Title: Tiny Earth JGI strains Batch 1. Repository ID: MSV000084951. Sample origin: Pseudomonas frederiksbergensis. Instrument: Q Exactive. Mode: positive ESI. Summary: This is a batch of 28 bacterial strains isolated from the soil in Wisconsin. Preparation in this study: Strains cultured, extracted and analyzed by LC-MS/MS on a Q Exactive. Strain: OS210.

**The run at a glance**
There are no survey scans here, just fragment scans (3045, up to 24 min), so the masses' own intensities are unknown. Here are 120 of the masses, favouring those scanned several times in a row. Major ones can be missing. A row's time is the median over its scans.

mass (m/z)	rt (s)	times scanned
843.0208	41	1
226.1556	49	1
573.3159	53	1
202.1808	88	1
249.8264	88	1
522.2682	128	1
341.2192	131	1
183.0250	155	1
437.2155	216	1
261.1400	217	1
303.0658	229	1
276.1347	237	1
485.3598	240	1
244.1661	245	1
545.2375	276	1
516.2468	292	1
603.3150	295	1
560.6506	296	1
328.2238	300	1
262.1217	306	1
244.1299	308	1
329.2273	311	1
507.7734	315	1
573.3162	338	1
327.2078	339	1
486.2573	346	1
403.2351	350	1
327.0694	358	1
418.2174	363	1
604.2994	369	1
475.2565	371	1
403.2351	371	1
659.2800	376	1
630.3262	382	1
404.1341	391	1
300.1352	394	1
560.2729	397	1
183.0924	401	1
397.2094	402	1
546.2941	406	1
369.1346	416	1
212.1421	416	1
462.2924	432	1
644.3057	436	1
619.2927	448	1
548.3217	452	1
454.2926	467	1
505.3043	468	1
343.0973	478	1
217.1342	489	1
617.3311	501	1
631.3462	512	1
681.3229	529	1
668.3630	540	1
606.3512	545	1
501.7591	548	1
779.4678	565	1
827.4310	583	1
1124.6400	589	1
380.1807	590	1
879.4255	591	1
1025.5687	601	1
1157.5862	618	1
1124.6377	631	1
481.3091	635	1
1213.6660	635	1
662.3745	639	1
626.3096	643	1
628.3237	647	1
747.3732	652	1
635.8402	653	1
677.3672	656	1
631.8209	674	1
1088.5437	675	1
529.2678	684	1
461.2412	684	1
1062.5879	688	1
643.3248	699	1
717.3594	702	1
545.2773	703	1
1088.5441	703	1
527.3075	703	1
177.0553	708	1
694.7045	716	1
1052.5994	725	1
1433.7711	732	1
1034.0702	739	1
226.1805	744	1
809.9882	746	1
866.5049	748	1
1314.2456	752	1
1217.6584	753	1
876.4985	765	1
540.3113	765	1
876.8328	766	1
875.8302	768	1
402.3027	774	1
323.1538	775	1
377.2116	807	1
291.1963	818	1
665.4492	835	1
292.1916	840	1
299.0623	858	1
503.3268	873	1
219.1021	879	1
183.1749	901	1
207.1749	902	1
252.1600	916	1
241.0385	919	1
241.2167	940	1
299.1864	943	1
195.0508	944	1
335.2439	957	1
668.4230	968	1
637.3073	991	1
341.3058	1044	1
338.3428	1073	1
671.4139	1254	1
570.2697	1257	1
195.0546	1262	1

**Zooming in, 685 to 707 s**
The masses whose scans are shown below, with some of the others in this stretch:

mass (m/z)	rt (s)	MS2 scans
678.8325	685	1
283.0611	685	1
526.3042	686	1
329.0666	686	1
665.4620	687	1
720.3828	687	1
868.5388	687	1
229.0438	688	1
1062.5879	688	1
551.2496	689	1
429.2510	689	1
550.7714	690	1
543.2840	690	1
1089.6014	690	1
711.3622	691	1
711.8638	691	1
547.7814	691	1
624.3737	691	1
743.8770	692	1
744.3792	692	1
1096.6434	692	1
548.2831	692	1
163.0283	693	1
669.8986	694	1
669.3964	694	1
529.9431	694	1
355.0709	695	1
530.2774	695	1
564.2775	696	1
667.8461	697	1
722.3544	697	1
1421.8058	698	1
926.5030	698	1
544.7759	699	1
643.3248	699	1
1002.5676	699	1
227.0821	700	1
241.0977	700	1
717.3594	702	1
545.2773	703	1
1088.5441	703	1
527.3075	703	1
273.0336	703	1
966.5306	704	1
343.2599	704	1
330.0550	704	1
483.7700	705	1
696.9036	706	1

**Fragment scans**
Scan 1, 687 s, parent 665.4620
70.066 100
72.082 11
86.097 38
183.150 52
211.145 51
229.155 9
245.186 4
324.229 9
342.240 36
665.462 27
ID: Tentative composition C34H61N6O7+. Likely class: Carboxylic acids and derivatives.
Fragment ions: 70.066 C4H8N+; 72.082 C4H10N+; 86.097 C5H12N+; 183.150 C10H19N2O+; 211.145 C11H19N2O2+; 229.155 C11H21N2O3+; 245.186 C12H25N2O3+; 324.229 C17H30N3O3+; 342.240 C17H32N3O4+; 665.462 precursor

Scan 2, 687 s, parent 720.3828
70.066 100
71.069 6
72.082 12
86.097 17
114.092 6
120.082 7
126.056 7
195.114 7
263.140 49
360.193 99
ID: Tentative composition C35H54N5O11+.
Fragment ions: 70.066 C4H8N+; 72.082 C4H10N+; 86.097 C5H12N+; 114.092 C6H12NO+; 120.082 C8H10N+; 126.056 C6H8NO2+; 195.114 C10H15N2O2+; 263.140 C14H19N2O3+; 360.193 C19H26N3O4+

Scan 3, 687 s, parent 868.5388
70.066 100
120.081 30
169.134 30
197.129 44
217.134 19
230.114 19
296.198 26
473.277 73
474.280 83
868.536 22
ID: Fragments with one fitting formula: 169.134 C9H17N2O+, 120.081 C8H10N+.

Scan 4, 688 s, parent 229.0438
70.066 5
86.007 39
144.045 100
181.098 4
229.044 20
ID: [M+H]+ of C12H8N2OS, probably Indothiazinone, O=C(c1nccs1)c1c[nH]c2ccccc12. Likely class: Indoles and derivatives.
Candidates for C12H8N2OS [M+H]+, with the chance of each: Indothiazinone, O=C(c1nccs1)c1c[nH]c2ccccc12, p=80%; none of these, p=20%
Fragment ions: 86.007 C3H4NS+; 144.045 C9H6NO+ (*C(=O)c1c[nH]c2ccccc12); 229.044 precursor

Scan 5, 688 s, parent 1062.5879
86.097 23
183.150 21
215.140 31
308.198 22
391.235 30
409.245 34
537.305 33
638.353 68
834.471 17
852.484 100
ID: Fragments with one fitting formula: 86.097 C5H12N+.

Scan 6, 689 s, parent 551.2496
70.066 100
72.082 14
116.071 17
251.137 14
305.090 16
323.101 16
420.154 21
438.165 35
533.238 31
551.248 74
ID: Likely formula C27H36N4O7 ([M+Na]+, ion C27H36N4NaO7+). This scan alone may not settle the call.
Fragment ions: 70.066 C4H8N+; 72.082 C4H10N+; 116.071 C5H10NO2+; 420.154 C21H23N3NaO5+; 438.165 C21H25N3NaO6+; 533.238 C27H34N4NaO6+; 551.248 precursor

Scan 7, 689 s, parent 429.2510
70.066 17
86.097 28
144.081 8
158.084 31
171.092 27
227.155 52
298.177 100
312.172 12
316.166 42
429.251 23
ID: Likely formula C23H32N4O4 ([M+H]+, ion C23H33N4O4+).
Fragment ions: 70.066 C4H8N+; 86.097 C5H12N+; 144.081 C10H10N+; 158.084 C10H10N2+•; 171.092 C11H11N2+; 227.155 C15H19N2+; 298.177 C14H24N3O4+; 312.172 C18H22N3O2+; 316.166 C17H22N3O3+; 429.251 precursor

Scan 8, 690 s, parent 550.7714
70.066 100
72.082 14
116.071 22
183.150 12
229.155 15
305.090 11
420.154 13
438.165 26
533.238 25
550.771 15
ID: Fragments with one fitting formula: 116.071 C5H10NO2+.

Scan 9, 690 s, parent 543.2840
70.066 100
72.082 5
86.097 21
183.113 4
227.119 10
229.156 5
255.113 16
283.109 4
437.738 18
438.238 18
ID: Tentative composition C28H39N4O7+.
Fragment ions: 70.066 C4H8N+; 72.082 C4H10N+; 86.097 C5H12N+; 183.113 C9H15N2O2+; 227.119 C14H15N2O+; 229.156 C11H21N2O3+; 255.113 C15H15N2O2+; 283.109 C16H15N2O3+; 438.238 C22H34N2O7+•

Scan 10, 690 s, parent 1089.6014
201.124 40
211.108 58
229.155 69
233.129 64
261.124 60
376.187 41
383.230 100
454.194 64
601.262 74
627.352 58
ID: Tentatively CCC(C)C(NC(=O)C1CCCN1C(=O)CNC(=O)C1CCCN1C(=O)C(Cc1ccccc1)NC(=O)C1CCCN1C(=O)C(Cc1ccc(O)cc1)NC(=O)C(NC(=O)C(CC(C)C)NC(=O)C(N)CO)C(C)C)C(=O)O or a related isomer (C55H80N10O13, [M+H]+).
Fragment ions: 201.124 C9H17N2O3+; 211.108 C10H15N2O3+; 229.155 C11H21N2O3+; 233.129 C13H17N2O2+; 261.124 C14H17N2O3+

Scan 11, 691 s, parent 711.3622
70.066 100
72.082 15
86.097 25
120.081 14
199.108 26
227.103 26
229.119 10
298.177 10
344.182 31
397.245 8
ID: Fragments with one fitting formula: 120.081 C8H10N+, 86.097 C5H12N+.

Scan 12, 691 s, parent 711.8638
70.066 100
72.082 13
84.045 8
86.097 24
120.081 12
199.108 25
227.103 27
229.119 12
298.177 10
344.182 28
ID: Fragments with one fitting formula: 120.081 C8H10N+, 86.097 C5H12N+, 84.045 C4H6NO+.

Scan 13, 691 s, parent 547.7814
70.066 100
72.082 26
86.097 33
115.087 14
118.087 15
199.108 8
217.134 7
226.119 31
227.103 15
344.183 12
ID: Fragments with one fitting formula: 118.087 C5H12NO2+, 115.087 C5H11N2O+, 86.097 C5H12N+.

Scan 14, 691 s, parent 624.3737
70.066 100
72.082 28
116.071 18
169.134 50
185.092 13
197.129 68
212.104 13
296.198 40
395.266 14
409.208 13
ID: Likely formula C29H49N7O8 ([M+H]+, ion C29H50N7O8+). Likely class: Carboxylic acids and derivatives.
Candidates for C29H49N7O8 [M+H]+, with the chance of each: CC(C)C1NC(=O)C(C(C)C)NC(=O)C(C(C)C)NC(=O)C2CCCN2C(=O)C(C(C)O)NC(=O)C(CCC(N)=O)NC1=O (in silico), p=13%; none of these, p=87%
Fragment ions: 70.066 C4H8N+; 72.082 C4H10N+; 116.071 C5H10NO2+; 169.134 C9H17N2O+; 185.092 C8H13N2O3+; 197.129 C10H17N2O2+; 212.104 C9H14N3O3+; 296.198 C15H26N3O3+; 409.208 C17H27N7O5+•

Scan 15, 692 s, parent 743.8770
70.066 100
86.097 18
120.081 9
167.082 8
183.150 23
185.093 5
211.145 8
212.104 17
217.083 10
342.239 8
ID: Fragments with one fitting formula: 167.082 C8H11N2O2+, 120.081 C8H10N+, 86.097 C5H12N+.

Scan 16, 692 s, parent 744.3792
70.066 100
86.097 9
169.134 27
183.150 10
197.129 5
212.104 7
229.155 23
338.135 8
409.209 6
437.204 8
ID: Fragments with one fitting formula: 169.134 C9H17N2O+, 86.097 C5H12N+.

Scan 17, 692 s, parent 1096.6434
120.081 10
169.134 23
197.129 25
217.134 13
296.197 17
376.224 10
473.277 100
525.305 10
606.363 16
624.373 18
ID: Tentative composition C54H86N11O13+.
Fragment ions: 120.081 C8H10N+; 169.134 C9H17N2O+; 197.129 C10H17N2O2+; 217.134 C13H17N2O+; 296.197 C15H26N3O3+; 376.224 C20H30N3O4+

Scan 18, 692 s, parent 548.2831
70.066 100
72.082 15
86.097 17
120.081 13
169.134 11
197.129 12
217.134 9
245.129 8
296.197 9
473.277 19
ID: Fragments with one fitting formula: 169.134 C9H17N2O+, 120.081 C8H10N+, 86.097 C5H12N+.

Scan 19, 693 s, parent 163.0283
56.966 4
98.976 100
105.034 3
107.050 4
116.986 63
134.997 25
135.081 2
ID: Reads as inorganic or metal-containing ion.

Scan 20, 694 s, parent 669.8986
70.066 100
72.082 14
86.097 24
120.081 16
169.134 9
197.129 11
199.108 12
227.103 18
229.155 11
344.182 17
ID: Fragments with one fitting formula: 169.134 C9H17N2O+, 120.081 C8H10N+, 86.097 C5H12N+.

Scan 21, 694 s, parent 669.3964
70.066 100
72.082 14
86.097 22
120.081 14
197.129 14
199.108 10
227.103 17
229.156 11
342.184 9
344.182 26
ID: Fragments with one fitting formula: 120.081 C8H10N+, 86.097 C5H12N+.

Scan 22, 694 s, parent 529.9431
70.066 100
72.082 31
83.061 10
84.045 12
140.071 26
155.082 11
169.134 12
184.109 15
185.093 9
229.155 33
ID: Fragments with one fitting formula: 169.134 C9H17N2O+, 155.082 C7H11N2O2+, 140.071 C7H10NO2+, 84.045 C4H6NO+, 83.061 C4H7N2+.

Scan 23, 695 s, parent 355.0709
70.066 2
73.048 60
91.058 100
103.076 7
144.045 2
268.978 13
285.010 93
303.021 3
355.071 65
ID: Reads as siloxane background ion.

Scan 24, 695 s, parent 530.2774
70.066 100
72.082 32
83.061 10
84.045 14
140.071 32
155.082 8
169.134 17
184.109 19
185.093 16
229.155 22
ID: Fragments with one fitting formula: 169.134 C9H17N2O+, 155.082 C7H11N2O2+, 140.071 C7H10NO2+, 84.045 C4H6NO+, 83.061 C4H7N2+.

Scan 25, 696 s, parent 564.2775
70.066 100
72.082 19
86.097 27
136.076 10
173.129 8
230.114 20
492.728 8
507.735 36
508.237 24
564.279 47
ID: Fragments with one fitting formula: 173.129 C8H17N2O2+, 136.076 C8H10NO+, 86.097 C5H12N+.

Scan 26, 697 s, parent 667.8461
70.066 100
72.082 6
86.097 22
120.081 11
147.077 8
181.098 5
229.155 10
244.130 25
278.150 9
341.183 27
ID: Fragments with one fitting formula: 147.077 C5H11N2O3+, 120.081 C8H10N+, 86.097 C5H12N+.

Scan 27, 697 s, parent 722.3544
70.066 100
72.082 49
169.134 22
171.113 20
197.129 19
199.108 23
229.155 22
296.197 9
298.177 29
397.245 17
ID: Fragments with one fitting formula: 171.113 C8H15N2O2+, 169.134 C9H17N2O+.

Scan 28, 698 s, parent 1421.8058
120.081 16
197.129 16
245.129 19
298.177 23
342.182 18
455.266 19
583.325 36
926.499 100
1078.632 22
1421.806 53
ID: Fragments with one fitting formula: 120.081 C8H10N+.

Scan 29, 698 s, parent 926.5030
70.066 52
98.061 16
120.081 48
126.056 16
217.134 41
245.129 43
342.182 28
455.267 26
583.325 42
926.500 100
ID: Likely formula C45H67N9O12 ([M+H]+, ion C45H68N9O12+). Likely class: Polypeptides.
Fragment ions: 70.066 C4H8N+; 98.061 C5H8NO+; 120.081 C8H10N+; 126.056 C6H8NO2+; 217.134 C13H17N2O+; 245.129 C14H17N2O2+; 342.182 C19H24N3O3+; 926.500 precursor

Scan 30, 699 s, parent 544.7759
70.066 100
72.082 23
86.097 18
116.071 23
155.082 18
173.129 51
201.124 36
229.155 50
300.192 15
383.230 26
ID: Fragments with one fitting formula: 173.129 C8H17N2O2+, 155.082 C7H11N2O2+, 116.071 C5H10NO2+, 86.097 C5H12N+.

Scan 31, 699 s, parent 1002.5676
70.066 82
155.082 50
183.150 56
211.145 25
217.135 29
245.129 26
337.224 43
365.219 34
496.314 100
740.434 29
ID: Likely formula C52H75N9O11 ([M+H]+, ion C52H76N9O11+). This scan alone may not settle the call.
Fragment ions: 70.066 C4H8N+; 155.082 C7H11N2O2+; 183.150 C10H19N2O+; 211.145 C11H19N2O2+; 217.135 C13H17N2O+; 245.129 C14H17N2O2+

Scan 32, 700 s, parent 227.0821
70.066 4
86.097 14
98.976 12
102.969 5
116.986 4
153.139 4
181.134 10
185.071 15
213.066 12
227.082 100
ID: Tentative composition C13H11N2O2+.

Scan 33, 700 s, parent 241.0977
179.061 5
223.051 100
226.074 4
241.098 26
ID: Likely formula C14H12N2O2 ([M+H]+, ion C14H13N2O2+).

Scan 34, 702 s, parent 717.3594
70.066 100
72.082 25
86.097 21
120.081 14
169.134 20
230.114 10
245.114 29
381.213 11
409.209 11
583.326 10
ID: Fragments with one fitting formula: 169.134 C9H17N2O+, 120.081 C8H10N+, 86.097 C5H12N+.

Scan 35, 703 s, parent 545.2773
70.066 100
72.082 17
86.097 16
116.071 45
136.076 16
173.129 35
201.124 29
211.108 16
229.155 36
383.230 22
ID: Fragments with one fitting formula: 173.129 C8H17N2O2+, 136.076 C8H10NO+, 116.071 C5H10NO2+, 86.097 C5H12N+.

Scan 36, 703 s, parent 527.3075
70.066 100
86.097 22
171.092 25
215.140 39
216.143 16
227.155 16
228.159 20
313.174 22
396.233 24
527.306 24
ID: Fragments with one fitting formula: 171.092 C11H11N2+, 86.097 C5H12N+.

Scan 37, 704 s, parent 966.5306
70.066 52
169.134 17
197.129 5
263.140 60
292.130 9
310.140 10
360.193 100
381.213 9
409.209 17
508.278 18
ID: Likely formula C48H71N9O12 ([M+H]+, ion C48H72N9O12+).
Fragment ions: 70.066 C4H8N+; 169.134 C9H17N2O+; 197.129 C10H17N2O2+; 263.140 C14H19N2O3+; 292.130 C14H18N3O4+; 310.140 C12H18N6O4+•; 360.193 C19H26N3O4+; 381.213 C17H33O9+

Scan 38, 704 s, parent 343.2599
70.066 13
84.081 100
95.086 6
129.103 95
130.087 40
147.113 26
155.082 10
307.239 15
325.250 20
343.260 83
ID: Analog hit: 3-hydroxylauroyl lysine | CCCCCCCCCC(O)CC(=O)NC(CCCCN)C(=O)O | [M+H]+ | delta -2.0157 | -H2. Formula C18H34N2O4, [M+H]+. Likely change: two fewer hydrogens (one more ring or double bond).
Fragment ions: 84.081 C5H10N+; 95.086 C7H11+; 129.103 C6H13N2O+; 130.087 C6H12NO2+; 147.113 C6H15N2O2+; 155.082 C7H11N2O2+; 307.239 C18H31N2O2+; 325.250 C18H33N2O3+; 343.260 precursor

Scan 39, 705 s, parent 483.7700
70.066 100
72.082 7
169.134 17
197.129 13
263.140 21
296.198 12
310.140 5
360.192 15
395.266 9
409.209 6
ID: Fragments with one fitting formula: 169.134 C9H17N2O+.

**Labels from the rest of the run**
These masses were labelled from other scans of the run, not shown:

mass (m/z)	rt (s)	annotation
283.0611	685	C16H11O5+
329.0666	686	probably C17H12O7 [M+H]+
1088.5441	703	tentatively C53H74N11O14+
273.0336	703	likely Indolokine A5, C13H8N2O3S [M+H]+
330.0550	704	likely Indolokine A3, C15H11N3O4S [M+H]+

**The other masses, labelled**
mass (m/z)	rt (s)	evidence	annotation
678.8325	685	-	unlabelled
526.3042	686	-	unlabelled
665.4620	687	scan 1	tentatively C34H61N6O7+
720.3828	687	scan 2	tentatively C35H54N5O11+
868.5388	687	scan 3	unlabelled
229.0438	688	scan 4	likely Indothiazinone, C12H8N2OS [M+H]+
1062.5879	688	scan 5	unlabelled
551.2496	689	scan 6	probably C27H36N4O7 [M+Na]+
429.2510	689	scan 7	probably C23H32N4O4 [M+H]+
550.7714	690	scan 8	unlabelled
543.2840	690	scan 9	tentatively C28H39N4O7+
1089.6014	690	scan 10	tentatively CCC(C)C(NC(=O)C1CCCN1C(=O)CNC(=O)C1CCCN1C(=O)C(Cc1ccccc1)NC(=O)C1CCCN1C(=O)C(Cc1ccc(O)cc1)NC(=O)C(NC(=O)C(CC(C)C)NC(=O)C(N)CO)C(C)C)C(=O)O or an isomer, C55H80N10O13 [M+H]+
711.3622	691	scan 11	unlabelled
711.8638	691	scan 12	unlabelled
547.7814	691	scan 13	unlabelled
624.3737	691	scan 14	probably C29H49N7O8 [M+H]+
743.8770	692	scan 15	unlabelled
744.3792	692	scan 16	unlabelled
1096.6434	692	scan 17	tentatively C54H86N11O13+
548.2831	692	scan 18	unlabelled
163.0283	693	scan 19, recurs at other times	probably an inorganic or metal-containing ion (perhaps background, or a peak's tail)
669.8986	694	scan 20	unlabelled
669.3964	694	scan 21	unlabelled
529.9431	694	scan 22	unlabelled
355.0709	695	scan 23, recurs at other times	probably a siloxane background ion (perhaps background, or a peak's tail)
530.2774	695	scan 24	unlabelled
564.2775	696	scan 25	unlabelled
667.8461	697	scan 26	unlabelled
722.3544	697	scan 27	unlabelled
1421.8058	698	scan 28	unlabelled
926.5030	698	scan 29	probably C45H67N9O12 [M+H]+
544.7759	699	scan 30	unlabelled
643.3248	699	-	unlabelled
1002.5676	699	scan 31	probably C52H75N9O11 [M+H]+
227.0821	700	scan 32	tentatively C13H11N2O2+
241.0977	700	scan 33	probably C14H12N2O2 [M+H]+
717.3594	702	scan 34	unlabelled
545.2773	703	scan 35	unlabelled
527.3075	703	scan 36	unlabelled
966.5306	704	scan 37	probably C48H71N9O12 [M+H]+
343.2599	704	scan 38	probably C18H34N2O4 [M+H]+
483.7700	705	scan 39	unlabelled
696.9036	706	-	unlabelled